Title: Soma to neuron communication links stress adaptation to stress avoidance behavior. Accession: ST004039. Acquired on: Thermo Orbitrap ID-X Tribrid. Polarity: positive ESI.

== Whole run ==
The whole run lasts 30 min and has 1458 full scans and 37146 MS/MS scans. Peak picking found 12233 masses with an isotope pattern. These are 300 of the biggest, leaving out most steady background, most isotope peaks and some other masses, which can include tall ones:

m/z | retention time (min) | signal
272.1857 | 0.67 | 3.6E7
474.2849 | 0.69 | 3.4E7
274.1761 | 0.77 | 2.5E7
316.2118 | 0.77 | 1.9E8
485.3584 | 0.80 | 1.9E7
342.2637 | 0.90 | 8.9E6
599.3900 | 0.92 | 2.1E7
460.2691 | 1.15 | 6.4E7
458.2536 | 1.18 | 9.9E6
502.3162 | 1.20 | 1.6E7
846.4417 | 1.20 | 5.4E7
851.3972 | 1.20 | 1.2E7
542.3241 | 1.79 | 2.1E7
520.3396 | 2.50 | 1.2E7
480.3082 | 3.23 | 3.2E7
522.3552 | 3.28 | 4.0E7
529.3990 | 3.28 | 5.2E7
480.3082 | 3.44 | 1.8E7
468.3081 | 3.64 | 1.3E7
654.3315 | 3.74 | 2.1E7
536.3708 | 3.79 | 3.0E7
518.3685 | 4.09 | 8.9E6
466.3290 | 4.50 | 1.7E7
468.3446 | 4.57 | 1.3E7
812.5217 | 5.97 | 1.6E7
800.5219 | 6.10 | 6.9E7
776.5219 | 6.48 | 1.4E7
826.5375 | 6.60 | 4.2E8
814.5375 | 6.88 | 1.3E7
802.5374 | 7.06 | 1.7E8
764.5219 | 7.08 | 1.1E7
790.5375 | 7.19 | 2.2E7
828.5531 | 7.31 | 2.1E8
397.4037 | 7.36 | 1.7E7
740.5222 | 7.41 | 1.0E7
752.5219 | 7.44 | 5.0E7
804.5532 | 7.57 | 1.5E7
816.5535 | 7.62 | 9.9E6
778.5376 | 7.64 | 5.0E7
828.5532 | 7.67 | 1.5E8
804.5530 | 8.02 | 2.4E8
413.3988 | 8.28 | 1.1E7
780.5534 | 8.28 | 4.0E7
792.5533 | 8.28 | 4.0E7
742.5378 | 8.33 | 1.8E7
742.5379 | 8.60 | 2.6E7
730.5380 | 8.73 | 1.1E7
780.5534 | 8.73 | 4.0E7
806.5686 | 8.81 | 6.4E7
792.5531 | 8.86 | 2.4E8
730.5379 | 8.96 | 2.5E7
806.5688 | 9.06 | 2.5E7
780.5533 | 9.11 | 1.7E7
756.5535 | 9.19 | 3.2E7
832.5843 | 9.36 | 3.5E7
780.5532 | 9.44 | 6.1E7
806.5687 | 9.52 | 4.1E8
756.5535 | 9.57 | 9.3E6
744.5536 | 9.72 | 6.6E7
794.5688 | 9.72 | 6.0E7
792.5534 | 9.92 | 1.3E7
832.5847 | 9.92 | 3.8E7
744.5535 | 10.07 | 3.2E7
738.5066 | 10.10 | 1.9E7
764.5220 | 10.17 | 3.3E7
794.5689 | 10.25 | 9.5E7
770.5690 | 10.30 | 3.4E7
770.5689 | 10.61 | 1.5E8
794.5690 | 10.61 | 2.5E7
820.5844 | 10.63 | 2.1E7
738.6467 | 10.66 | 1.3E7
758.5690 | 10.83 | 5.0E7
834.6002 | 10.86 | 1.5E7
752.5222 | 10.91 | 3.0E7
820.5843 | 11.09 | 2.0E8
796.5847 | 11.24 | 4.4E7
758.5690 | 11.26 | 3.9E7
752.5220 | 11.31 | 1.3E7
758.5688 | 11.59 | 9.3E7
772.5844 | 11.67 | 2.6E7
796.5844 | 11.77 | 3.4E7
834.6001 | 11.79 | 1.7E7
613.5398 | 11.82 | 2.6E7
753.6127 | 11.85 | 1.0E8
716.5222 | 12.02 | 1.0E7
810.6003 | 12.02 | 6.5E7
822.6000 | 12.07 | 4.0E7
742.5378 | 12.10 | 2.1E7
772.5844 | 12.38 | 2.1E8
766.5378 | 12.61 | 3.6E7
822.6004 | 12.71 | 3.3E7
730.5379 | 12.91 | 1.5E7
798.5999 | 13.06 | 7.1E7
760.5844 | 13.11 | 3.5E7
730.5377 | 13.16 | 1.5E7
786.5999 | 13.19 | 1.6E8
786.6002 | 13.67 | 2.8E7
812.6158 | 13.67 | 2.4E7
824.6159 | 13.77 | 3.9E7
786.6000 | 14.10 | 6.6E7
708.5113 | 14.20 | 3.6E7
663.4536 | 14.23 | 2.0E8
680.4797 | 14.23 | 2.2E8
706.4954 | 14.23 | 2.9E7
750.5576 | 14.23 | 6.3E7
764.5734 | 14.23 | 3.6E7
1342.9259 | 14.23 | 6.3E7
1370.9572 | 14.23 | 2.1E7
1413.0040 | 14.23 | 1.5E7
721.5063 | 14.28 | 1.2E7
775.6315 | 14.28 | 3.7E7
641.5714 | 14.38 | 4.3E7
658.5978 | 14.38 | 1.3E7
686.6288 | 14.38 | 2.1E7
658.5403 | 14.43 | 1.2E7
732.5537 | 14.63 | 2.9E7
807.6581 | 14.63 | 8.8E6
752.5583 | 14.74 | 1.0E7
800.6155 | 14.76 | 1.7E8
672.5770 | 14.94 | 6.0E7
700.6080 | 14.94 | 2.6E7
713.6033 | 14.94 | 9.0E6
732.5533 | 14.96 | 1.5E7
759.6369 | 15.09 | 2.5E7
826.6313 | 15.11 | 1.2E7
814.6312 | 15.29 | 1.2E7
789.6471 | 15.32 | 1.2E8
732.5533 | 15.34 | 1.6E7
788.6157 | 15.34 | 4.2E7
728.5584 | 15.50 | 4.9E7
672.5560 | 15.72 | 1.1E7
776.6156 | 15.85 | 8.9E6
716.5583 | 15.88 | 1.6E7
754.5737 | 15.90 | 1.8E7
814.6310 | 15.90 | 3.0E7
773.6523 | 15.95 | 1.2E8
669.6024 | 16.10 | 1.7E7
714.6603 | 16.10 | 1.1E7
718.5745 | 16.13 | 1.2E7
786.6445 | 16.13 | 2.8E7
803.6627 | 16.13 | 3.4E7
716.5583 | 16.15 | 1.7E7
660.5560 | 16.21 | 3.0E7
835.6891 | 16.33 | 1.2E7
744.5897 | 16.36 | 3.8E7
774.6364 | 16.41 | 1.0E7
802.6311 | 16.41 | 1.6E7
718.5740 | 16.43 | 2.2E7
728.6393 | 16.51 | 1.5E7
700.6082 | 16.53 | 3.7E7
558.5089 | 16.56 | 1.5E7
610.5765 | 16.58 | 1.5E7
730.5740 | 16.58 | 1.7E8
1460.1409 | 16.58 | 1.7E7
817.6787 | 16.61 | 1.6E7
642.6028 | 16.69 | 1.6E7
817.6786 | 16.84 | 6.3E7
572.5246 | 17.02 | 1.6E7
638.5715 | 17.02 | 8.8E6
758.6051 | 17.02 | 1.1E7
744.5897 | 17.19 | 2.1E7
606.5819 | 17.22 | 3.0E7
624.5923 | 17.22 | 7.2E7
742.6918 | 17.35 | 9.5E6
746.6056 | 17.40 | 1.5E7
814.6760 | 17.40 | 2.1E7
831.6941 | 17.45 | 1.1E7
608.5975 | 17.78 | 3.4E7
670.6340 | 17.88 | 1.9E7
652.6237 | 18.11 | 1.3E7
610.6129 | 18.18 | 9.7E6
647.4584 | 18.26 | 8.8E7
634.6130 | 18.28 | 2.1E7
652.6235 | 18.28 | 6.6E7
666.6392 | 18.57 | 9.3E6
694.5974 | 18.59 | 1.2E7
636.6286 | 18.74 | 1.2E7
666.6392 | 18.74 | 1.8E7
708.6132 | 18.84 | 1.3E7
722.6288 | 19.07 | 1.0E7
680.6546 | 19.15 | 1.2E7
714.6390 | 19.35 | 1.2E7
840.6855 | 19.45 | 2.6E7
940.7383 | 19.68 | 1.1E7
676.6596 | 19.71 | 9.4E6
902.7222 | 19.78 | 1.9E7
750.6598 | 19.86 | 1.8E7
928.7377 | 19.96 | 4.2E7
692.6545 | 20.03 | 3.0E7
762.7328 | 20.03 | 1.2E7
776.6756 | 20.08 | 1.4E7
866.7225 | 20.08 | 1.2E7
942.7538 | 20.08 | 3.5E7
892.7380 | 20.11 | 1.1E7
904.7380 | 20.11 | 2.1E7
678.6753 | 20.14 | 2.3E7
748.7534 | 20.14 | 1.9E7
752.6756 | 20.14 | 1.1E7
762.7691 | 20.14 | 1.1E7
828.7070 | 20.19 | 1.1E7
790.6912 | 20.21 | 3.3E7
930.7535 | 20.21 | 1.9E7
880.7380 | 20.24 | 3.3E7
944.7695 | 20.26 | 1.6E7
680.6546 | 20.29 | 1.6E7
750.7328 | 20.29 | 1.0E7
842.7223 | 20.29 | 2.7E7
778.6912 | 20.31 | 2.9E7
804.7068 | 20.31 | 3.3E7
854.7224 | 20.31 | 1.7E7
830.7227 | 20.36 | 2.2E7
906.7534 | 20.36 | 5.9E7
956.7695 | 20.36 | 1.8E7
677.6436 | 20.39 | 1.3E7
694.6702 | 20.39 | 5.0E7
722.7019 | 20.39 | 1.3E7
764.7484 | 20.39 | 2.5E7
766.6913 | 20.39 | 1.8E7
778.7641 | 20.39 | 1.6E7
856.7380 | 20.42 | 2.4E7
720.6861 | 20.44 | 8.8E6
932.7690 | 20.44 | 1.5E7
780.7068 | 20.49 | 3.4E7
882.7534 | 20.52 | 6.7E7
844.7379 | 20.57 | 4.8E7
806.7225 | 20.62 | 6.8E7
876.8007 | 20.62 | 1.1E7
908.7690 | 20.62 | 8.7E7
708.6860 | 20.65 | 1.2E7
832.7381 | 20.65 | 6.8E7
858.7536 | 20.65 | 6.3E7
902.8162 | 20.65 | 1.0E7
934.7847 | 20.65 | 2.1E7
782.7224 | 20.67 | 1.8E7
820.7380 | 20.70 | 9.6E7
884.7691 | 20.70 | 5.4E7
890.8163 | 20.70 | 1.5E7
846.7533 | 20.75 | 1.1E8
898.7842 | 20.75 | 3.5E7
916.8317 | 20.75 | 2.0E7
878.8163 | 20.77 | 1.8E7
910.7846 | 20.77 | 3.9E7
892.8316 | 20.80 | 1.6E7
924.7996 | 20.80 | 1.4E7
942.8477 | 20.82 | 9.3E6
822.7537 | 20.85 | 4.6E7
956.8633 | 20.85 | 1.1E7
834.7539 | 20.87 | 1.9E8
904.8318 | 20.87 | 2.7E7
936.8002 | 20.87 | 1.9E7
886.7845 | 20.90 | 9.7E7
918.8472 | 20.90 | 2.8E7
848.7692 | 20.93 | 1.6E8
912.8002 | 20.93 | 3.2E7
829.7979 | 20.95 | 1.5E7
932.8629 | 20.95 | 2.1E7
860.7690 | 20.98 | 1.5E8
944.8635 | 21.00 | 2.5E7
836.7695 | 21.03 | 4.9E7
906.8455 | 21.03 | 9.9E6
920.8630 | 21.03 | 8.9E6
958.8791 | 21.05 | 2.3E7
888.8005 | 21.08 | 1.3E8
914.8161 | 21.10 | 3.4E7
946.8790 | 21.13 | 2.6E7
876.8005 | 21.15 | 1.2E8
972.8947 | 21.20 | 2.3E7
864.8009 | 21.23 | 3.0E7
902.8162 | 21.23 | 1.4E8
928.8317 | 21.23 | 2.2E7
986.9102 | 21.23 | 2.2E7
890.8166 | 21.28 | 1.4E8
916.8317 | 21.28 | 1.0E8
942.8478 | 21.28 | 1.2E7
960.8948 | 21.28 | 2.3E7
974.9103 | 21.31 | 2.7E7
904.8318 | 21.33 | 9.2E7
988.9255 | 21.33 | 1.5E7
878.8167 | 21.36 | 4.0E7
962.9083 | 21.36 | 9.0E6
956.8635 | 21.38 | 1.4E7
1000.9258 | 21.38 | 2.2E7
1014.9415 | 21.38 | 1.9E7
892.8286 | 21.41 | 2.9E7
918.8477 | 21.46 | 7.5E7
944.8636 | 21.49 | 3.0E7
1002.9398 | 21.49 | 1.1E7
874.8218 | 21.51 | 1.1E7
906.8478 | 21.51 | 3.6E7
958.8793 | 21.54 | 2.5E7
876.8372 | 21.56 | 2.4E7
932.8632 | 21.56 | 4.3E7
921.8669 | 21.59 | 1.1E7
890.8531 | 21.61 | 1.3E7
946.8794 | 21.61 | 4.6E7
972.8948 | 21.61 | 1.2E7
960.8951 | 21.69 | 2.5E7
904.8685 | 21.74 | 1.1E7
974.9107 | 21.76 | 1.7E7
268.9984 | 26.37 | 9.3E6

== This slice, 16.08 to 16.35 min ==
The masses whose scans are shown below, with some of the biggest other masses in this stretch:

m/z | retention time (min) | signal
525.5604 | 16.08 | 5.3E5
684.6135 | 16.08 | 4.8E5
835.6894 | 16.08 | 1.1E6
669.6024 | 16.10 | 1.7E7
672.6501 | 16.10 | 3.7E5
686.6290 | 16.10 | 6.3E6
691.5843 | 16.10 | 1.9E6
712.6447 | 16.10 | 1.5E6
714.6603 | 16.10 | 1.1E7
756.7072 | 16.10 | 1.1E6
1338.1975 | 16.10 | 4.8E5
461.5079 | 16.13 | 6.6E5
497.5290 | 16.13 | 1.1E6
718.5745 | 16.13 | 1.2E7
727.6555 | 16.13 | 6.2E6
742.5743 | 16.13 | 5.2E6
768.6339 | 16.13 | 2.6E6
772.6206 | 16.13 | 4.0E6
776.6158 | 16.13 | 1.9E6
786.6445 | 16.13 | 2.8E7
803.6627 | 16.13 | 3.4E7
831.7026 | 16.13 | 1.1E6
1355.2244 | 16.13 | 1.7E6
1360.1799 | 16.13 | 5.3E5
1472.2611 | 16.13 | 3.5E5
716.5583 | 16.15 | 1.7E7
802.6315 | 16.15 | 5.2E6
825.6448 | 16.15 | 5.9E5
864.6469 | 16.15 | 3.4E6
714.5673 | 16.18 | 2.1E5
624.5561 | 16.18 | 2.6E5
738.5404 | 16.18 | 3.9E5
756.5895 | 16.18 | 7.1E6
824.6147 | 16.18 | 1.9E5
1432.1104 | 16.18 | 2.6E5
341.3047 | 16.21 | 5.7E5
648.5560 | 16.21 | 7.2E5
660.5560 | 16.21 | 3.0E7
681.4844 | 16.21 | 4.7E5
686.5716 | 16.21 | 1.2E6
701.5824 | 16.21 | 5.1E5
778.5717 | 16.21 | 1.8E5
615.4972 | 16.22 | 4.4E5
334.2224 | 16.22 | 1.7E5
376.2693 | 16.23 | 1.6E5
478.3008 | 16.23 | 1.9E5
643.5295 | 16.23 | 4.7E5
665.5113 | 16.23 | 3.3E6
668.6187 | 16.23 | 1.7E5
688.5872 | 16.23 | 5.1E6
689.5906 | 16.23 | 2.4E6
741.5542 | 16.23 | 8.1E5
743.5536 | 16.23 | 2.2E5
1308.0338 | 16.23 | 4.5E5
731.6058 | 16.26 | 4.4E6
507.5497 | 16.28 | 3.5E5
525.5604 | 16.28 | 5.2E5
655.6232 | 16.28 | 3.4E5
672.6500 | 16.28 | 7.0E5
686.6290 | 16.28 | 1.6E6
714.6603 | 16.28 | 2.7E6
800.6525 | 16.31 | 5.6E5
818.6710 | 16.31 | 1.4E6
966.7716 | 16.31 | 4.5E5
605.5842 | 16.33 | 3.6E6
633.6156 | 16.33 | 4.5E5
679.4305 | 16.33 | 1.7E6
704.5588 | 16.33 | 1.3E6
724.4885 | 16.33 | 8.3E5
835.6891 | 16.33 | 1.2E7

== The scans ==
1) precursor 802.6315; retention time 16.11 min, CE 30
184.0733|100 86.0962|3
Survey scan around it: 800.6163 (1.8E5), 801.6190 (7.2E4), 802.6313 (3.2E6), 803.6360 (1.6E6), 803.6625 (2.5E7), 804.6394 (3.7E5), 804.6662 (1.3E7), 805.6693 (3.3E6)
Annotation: Lipid PC 37:1 (C45H88NO8P, [M+H]+); chains and positions are not fixed.

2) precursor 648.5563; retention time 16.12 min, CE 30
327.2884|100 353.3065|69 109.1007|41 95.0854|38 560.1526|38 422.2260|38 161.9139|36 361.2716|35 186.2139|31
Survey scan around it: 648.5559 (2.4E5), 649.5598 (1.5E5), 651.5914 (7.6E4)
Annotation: Assigned product ions: 327.2884 C20H39O3+, 109.1007 C8H13+. Best ion formula, uncertain: C40H74NO5+.

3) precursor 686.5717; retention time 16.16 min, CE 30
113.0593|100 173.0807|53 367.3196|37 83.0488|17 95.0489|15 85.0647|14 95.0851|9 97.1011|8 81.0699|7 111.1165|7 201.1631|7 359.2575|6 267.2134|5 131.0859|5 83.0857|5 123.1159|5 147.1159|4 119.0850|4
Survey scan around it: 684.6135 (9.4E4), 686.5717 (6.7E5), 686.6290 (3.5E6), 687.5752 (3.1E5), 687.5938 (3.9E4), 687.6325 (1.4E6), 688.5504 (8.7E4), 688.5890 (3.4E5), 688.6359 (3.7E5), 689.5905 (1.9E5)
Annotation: Assigned product ions: 367.3196 C23H43O3+, 173.0807 C8H13O4+, 113.0593 C6H9O2+, 83.0488 C5H7O+. Best ion formula, uncertain: C43H76NO5+. The spectrum may be mixed.

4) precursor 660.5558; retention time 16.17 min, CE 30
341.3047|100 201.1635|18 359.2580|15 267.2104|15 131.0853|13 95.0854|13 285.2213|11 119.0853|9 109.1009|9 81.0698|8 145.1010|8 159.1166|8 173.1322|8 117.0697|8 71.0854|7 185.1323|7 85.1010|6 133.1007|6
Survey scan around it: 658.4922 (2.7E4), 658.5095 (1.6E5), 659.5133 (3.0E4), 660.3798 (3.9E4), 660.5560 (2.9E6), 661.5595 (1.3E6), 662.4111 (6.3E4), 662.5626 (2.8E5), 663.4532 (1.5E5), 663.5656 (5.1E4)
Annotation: Fragment formulas: 359.2580 C23H35O3+, 341.3047 C21H41O3+, 267.2104 C20H27+, 201.1635 C15H21+. Ion C41H74NO5+, likely [M+NH4]+ of C41H70O5; structure open. Likely class: Glycerolipids.

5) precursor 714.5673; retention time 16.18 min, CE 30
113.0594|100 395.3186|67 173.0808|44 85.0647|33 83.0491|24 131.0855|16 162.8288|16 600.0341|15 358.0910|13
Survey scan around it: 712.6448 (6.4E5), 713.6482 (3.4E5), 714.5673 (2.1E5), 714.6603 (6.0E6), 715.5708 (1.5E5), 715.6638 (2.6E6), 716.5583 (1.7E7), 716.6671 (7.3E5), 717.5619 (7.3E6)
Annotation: Fragments with one fitting formula: 173.0808 C8H13O4+, 131.0855 C10H11+, 113.0594 C6H9O2+, 85.0647 C5H9O+, 83.0491 C5H7O+. The spectrum may be mixed.

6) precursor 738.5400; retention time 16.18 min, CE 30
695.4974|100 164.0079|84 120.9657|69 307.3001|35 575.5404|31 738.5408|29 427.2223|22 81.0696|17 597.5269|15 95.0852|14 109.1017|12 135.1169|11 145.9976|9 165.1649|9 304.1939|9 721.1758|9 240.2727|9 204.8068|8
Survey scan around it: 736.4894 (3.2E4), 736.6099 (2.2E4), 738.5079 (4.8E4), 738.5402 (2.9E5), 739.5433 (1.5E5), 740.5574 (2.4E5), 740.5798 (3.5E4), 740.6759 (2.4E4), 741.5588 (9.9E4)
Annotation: Ion C40H78NNaO7P+, likely [M+Na]+ of C40H78NO7P; structure open. Likely class: Glycerophospholipids.

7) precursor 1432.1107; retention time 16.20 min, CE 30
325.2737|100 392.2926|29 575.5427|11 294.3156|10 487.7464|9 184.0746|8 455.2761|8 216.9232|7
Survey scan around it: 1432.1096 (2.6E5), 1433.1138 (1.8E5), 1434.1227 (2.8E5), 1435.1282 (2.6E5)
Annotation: Best ion formula, uncertain: C80H157N2O14P2+.

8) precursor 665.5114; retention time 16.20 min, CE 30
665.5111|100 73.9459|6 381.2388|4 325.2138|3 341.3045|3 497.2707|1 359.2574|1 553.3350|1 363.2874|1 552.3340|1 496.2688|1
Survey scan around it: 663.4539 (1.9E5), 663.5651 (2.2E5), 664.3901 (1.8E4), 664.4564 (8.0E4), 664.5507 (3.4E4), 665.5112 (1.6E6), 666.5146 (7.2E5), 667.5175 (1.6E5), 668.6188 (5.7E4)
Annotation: Elutes with scan 4, and the two masses fit one molecule, C41H70O5, as [M+NH4]+ there and [M+Na]+ here. So this ion is probably C41H70NaO5+.

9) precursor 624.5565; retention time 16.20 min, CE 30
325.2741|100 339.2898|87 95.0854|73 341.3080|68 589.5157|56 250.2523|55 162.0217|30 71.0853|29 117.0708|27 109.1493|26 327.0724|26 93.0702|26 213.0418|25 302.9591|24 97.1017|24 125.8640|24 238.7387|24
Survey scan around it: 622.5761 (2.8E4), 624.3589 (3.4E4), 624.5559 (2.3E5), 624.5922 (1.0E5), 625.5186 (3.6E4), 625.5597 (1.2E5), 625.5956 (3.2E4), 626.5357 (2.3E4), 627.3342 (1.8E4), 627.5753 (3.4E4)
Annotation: Fragments: 250.2523 C17H32N+, 97.1017 C7H13+, 95.0854 C7H11+, 93.0702 C7H9+, 71.0853 C5H11+. Ion formula C38H74NO5+; adduct and structure open.

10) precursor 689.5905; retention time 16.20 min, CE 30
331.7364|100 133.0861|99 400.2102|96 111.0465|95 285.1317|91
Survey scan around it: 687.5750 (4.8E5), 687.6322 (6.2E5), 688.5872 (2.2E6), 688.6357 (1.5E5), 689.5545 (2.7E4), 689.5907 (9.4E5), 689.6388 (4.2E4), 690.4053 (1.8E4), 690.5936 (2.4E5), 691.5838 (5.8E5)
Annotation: Ion formula C43H78NO5+; adduct and structure open. The selected precursor is its M+1 isotope peak.

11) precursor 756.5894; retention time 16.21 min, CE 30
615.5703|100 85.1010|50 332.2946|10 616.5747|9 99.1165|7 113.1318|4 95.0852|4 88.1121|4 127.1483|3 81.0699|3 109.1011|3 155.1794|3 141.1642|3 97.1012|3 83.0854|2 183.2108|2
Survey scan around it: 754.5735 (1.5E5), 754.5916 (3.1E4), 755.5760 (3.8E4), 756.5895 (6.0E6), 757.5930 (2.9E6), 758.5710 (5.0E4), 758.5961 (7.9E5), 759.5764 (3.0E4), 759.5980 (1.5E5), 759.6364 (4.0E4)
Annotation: Fragments: 615.5703 C41H75O3+, 332.2946 C22H38NO+, 113.1318 C8H17+, 99.1165 C7H15+, 95.0852 C7H11+, 85.1010 C6H13+. Ion formula C43H83NO7P+; adduct and structure open. Likely class: Glycerophospholipids.

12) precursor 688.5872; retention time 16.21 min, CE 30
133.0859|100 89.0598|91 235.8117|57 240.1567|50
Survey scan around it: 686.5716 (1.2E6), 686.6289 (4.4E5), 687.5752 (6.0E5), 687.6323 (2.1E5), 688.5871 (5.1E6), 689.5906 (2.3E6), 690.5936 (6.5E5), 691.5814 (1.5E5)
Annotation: Best ion formula, uncertain: C43H78NO5+.

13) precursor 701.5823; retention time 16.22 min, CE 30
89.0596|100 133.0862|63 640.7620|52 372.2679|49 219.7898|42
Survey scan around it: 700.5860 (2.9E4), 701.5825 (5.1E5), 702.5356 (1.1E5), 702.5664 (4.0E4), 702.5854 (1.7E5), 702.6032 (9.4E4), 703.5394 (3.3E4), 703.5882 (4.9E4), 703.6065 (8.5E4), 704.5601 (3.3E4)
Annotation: Ion formula C43H77N2O5+; adduct and structure open. This ion alone may not settle the call.

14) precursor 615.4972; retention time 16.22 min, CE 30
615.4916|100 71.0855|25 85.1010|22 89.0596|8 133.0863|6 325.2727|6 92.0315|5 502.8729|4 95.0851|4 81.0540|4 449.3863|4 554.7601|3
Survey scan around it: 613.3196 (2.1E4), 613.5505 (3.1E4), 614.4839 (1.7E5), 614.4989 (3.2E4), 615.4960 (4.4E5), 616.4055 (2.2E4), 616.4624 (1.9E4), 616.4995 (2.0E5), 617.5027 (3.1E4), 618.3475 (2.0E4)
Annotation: Fragments with one fitting formula: 95.0851 C7H11+, 89.0596 C4H9O2+, 85.1010 C6H13+, 71.0855 C5H11+.

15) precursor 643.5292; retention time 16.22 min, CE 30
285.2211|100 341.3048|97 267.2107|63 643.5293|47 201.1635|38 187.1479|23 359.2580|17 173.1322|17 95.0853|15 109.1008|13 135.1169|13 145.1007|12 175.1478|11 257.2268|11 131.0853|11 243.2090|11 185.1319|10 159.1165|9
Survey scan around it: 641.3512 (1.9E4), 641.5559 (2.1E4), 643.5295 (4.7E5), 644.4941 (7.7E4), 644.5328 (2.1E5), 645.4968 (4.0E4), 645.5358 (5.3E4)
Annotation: Comes out with scan 4, and the two masses fit one molecule, C41H70O5, as [M+NH4]+ there and [M+H]+ here. The ion is then C41H71O5+.

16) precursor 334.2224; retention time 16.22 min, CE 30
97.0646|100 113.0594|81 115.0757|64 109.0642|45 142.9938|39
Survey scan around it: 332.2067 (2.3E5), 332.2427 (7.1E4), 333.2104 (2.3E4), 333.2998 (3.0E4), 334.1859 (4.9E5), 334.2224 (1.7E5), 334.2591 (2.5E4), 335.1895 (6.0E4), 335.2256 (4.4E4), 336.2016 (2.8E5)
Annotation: Assigned product ions: 113.0594 C6H9O2+, 97.0646 C6H9O+. Best ion formula, uncertain: C16H32NO6+. The spectrum may be mixed.

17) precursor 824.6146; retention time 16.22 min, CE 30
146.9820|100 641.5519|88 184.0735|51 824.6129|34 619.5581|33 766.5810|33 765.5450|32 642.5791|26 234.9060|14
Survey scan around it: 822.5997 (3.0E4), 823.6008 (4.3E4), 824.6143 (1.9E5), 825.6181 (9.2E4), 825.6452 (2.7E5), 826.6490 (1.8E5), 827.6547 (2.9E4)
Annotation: Comes out with scan 1, and the two masses fit one molecule, C45H88NO8P, as [M+H]+ there and [M+Na]+ here. Likely the lipid PC 37:1 (C45H88NO8P, [M+Na]+).

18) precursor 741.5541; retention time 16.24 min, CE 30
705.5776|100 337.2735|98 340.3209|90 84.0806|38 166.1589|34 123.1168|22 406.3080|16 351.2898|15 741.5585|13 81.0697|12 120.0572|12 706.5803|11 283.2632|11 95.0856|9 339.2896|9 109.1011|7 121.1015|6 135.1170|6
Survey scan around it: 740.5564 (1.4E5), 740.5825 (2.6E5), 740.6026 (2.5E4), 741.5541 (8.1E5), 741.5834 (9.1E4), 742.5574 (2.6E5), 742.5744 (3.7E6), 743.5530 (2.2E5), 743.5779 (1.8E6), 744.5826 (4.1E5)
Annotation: Mass differences fit HCl to 705.5776. Fragments with one fitting formula: 166.1589 C11H20N+, 123.1168 C9H15+, 95.0856 C7H11+, 84.0806 C5H10N+, 81.0697 C6H9+.

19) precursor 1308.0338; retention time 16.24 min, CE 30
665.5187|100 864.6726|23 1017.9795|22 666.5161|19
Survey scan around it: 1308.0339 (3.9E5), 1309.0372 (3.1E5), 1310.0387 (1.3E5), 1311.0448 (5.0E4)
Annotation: Comes out with scan 4, and together they fit one molecule, C41H70O5, as [M+NH4]+ there and [2M+Na]+ here. The ion is then C82H140NaO10+.

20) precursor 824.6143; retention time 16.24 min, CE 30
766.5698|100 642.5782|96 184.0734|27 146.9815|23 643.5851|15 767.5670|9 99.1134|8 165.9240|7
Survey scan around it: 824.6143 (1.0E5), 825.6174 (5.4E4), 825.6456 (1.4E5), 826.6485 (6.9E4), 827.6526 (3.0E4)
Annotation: Comes out with scan 1, and together they fit one molecule, C45H88NO8P, as [M+H]+ there and [M+Na]+ here. Likely the lipid PC 37:1 (C45H88NO8P, [M+Na]+). A better scan would help confirm this.

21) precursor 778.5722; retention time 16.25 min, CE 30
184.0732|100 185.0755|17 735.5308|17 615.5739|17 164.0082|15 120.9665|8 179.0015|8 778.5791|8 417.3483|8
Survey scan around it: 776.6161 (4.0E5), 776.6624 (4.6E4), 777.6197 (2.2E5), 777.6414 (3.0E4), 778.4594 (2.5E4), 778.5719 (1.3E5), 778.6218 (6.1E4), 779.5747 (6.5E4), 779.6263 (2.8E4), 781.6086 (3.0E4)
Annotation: Best ion formula, uncertain: C43H82NNaO7P+. Likely class: Glycerophospholipids.

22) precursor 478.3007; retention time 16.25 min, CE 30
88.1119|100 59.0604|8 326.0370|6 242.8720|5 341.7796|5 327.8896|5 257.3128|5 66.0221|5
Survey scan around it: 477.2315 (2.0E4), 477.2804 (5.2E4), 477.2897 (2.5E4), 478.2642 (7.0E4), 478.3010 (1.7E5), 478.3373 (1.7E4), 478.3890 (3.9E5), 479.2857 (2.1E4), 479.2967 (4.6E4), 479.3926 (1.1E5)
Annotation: Fragments with one fitting formula: 88.1119 C5H14N+, 59.0604 C2H7N2+. The spectrum may be mixed.

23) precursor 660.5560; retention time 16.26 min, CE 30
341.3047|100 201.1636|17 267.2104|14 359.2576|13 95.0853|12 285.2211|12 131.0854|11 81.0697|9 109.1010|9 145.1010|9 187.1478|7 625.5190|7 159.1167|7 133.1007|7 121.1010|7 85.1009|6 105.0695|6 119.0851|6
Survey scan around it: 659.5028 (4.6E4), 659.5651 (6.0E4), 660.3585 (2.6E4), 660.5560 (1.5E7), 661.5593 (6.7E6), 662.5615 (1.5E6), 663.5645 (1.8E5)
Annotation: Fragments: 359.2576 C23H35O3+, 341.3047 C21H41O3+, 285.2211 C20H29O+, 267.2104 C20H27+, 201.1636 C15H21+, 95.0853 C7H11+. [M+NH4]+ of DG 18:0_20:5, C41H70O5 (rule-based lipid annotation).

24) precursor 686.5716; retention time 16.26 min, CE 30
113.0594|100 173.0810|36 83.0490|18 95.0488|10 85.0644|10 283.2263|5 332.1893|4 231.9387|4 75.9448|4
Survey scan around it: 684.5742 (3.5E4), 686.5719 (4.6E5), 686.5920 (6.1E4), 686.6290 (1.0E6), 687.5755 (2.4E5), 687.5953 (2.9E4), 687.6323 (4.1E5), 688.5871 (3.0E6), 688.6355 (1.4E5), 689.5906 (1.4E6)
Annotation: Best ion formula, uncertain: C43H76NO5+. The spectrum may be mixed.

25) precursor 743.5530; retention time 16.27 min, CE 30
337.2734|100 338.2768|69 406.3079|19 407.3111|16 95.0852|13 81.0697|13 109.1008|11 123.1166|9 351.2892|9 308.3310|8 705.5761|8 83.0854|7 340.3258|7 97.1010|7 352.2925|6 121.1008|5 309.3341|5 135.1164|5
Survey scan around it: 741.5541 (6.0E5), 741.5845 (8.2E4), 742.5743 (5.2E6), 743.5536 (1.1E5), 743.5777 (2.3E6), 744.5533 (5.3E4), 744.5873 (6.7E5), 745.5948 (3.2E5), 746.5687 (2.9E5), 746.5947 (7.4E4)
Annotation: Fragments with one fitting formula: 123.1166 C9H15+, 109.1008 C8H13+, 95.0852 C7H11+, 83.0854 C6H11+, 81.0697 C6H9+. The spectrum may be mixed.

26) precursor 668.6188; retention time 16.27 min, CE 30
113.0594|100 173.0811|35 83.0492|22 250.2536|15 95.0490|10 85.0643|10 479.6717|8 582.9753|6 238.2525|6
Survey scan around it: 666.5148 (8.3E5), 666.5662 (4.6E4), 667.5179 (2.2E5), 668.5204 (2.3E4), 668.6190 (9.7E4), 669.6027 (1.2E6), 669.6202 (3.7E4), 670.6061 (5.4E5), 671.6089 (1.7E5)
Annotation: Fragment formulas: 238.2525 C16H32N+, 173.0811 C8H13O4+, 113.0594 C6H9O2+, 95.0490 C6H7O+, 85.0643 C5H9O+, 83.0492 C5H7O+. Best ion formula, uncertain: C41H82NO5+.

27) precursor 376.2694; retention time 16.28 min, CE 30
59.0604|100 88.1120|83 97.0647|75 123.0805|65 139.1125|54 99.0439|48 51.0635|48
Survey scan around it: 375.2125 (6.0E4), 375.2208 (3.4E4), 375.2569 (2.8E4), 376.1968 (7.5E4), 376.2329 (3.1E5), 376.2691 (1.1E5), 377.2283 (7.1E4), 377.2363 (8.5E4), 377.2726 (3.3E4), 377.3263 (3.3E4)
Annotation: Best ion formula, uncertain: C19H38NO6+. A better scan would help confirm this. The spectrum may be mixed.

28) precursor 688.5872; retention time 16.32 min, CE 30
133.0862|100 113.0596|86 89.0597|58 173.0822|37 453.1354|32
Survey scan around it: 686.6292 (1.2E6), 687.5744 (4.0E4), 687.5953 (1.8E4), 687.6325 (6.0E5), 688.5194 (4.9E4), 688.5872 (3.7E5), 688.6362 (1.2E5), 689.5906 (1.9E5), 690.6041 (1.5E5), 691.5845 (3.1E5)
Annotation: Ion formula C43H78NO5+; adduct and structure open. A better scan would help confirm this.

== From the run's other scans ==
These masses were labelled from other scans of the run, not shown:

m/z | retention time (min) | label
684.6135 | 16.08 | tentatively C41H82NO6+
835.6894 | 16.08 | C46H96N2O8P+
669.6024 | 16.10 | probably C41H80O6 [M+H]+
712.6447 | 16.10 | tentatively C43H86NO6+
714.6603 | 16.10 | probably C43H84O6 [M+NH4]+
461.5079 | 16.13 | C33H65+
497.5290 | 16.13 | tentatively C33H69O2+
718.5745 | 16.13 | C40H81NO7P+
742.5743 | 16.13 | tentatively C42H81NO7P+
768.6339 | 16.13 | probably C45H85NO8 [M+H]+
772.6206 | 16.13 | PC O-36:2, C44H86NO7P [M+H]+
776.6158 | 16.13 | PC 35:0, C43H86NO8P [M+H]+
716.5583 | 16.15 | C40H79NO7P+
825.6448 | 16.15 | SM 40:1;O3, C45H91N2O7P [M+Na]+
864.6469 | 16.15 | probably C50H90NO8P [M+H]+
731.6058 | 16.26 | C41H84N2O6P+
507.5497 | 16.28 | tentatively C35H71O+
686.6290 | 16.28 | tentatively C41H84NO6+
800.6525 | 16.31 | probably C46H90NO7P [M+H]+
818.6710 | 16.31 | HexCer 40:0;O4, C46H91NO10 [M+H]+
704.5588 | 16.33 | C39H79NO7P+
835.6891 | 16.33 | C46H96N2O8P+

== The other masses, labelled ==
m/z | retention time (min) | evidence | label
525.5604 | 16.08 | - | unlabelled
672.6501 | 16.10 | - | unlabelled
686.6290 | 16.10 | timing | probably [M+NH4]+ of the molecule that gives 669.6024 (C41H80O6)
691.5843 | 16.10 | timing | probably [M+Na]+ of the molecule that gives 669.6024 (C41H80O6)
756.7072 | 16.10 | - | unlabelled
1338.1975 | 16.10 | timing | probably [2M+H]+ of the molecule that gives 669.6024 (C41H80O6)
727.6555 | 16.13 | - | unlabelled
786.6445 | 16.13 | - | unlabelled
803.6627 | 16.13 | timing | probably [M+H]+ of the molecule that gives 825.6448 (SM 40:1;O3)
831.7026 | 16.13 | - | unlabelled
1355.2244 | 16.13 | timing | probably [2M+NH4]+ of the molecule that gives 669.6024 (C41H80O6)
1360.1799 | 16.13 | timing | probably [2M+Na]+ of the molecule that gives 669.6024 (C41H80O6)
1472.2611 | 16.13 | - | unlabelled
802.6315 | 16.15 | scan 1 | PC 37:1, C45H88NO8P [M+H]+
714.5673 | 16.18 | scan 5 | unlabelled
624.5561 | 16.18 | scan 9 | probably C38H74NO5+
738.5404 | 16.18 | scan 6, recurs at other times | probably C40H78NO7P [M+Na]+ (perhaps background, or a peak's tail)
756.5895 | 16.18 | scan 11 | C43H83NO7P+
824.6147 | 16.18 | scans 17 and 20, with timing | probably [M+Na]+ of the molecule that gives 802.6315 (PC 37:1)
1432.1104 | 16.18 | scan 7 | tentatively C80H157N2O14P2+
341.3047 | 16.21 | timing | probably an in-source fragment of the molecule that gives 660.5560 (DG 18:0_20:5)
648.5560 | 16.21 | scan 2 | tentatively C40H74NO5+
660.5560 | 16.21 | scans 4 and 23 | DG 18:0_20:5, C41H70O5 [M+NH4]+
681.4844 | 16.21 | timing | probably [M+K]+ of the molecule that gives 660.5560 (DG 18:0_20:5)
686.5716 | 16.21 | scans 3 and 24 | tentatively C43H76NO5+ (the spectrum may be mixed)
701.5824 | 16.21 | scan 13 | probably C43H77N2O5+
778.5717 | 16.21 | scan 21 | tentatively C43H82NNaO7P+
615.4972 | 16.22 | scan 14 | unlabelled
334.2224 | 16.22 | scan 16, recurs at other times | tentatively C16H32NO6+ (the spectrum may be mixed) (perhaps background, or a peak's tail)
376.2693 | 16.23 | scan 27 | tentatively C19H38NO6+ (the spectrum may be mixed)
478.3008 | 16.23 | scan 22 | unlabelled
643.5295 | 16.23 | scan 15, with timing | probably [M+H]+ of the molecule that gives 660.5560 (DG 18:0_20:5)
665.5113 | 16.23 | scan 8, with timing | probably [M+Na]+ of the molecule that gives 660.5560 (DG 18:0_20:5)
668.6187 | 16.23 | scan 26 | tentatively C41H82NO5+
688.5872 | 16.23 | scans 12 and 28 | tentatively C43H78NO5+
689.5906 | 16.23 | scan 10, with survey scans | probably an isotope peak of 688.5872
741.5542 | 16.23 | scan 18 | unlabelled
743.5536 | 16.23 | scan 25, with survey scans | probably an isotope peak of 741.5542
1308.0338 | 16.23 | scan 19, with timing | probably [2M+Na]+ of the molecule that gives 660.5560 (DG 18:0_20:5)
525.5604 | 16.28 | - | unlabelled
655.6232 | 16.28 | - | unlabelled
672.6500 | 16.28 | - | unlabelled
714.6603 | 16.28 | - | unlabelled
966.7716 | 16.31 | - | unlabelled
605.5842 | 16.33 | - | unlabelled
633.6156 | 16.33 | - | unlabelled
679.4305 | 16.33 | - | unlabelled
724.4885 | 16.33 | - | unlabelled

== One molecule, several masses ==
- At 16.10 min, 6 masses probably come from one molecule, C41H80O6: 669.6024 [M+H]+, 691.5843 [M+Na]+, 686.6290 [M+NH4]+, 1338.1975 [2M+H]+, 1360.1799 [2M+Na]+ and 1355.2244 [2M+NH4]+.
- At 16.15 min, 2 masses probably come from one molecule, PC 37:1 (C45H88NO8P): 802.6315 [M+H]+ and 824.6147 [M+Na]+.
- At 16.15 min, 2 masses probably come from one molecule, SM 40:1;O3 (C45H91N2O7P): 825.6448 [M+Na]+ and 803.6627 [M+H]+.
- At 16.21 min, 6 masses probably come from one molecule, DG 18:0_20:5 (C41H70O5): 660.5560 [M+NH4]+, 643.5295 [M+H]+, 665.5113 [M+Na]+, 681.4844 [M+K]+, 1308.0338 [2M+Na]+ and 341.3047 fragment.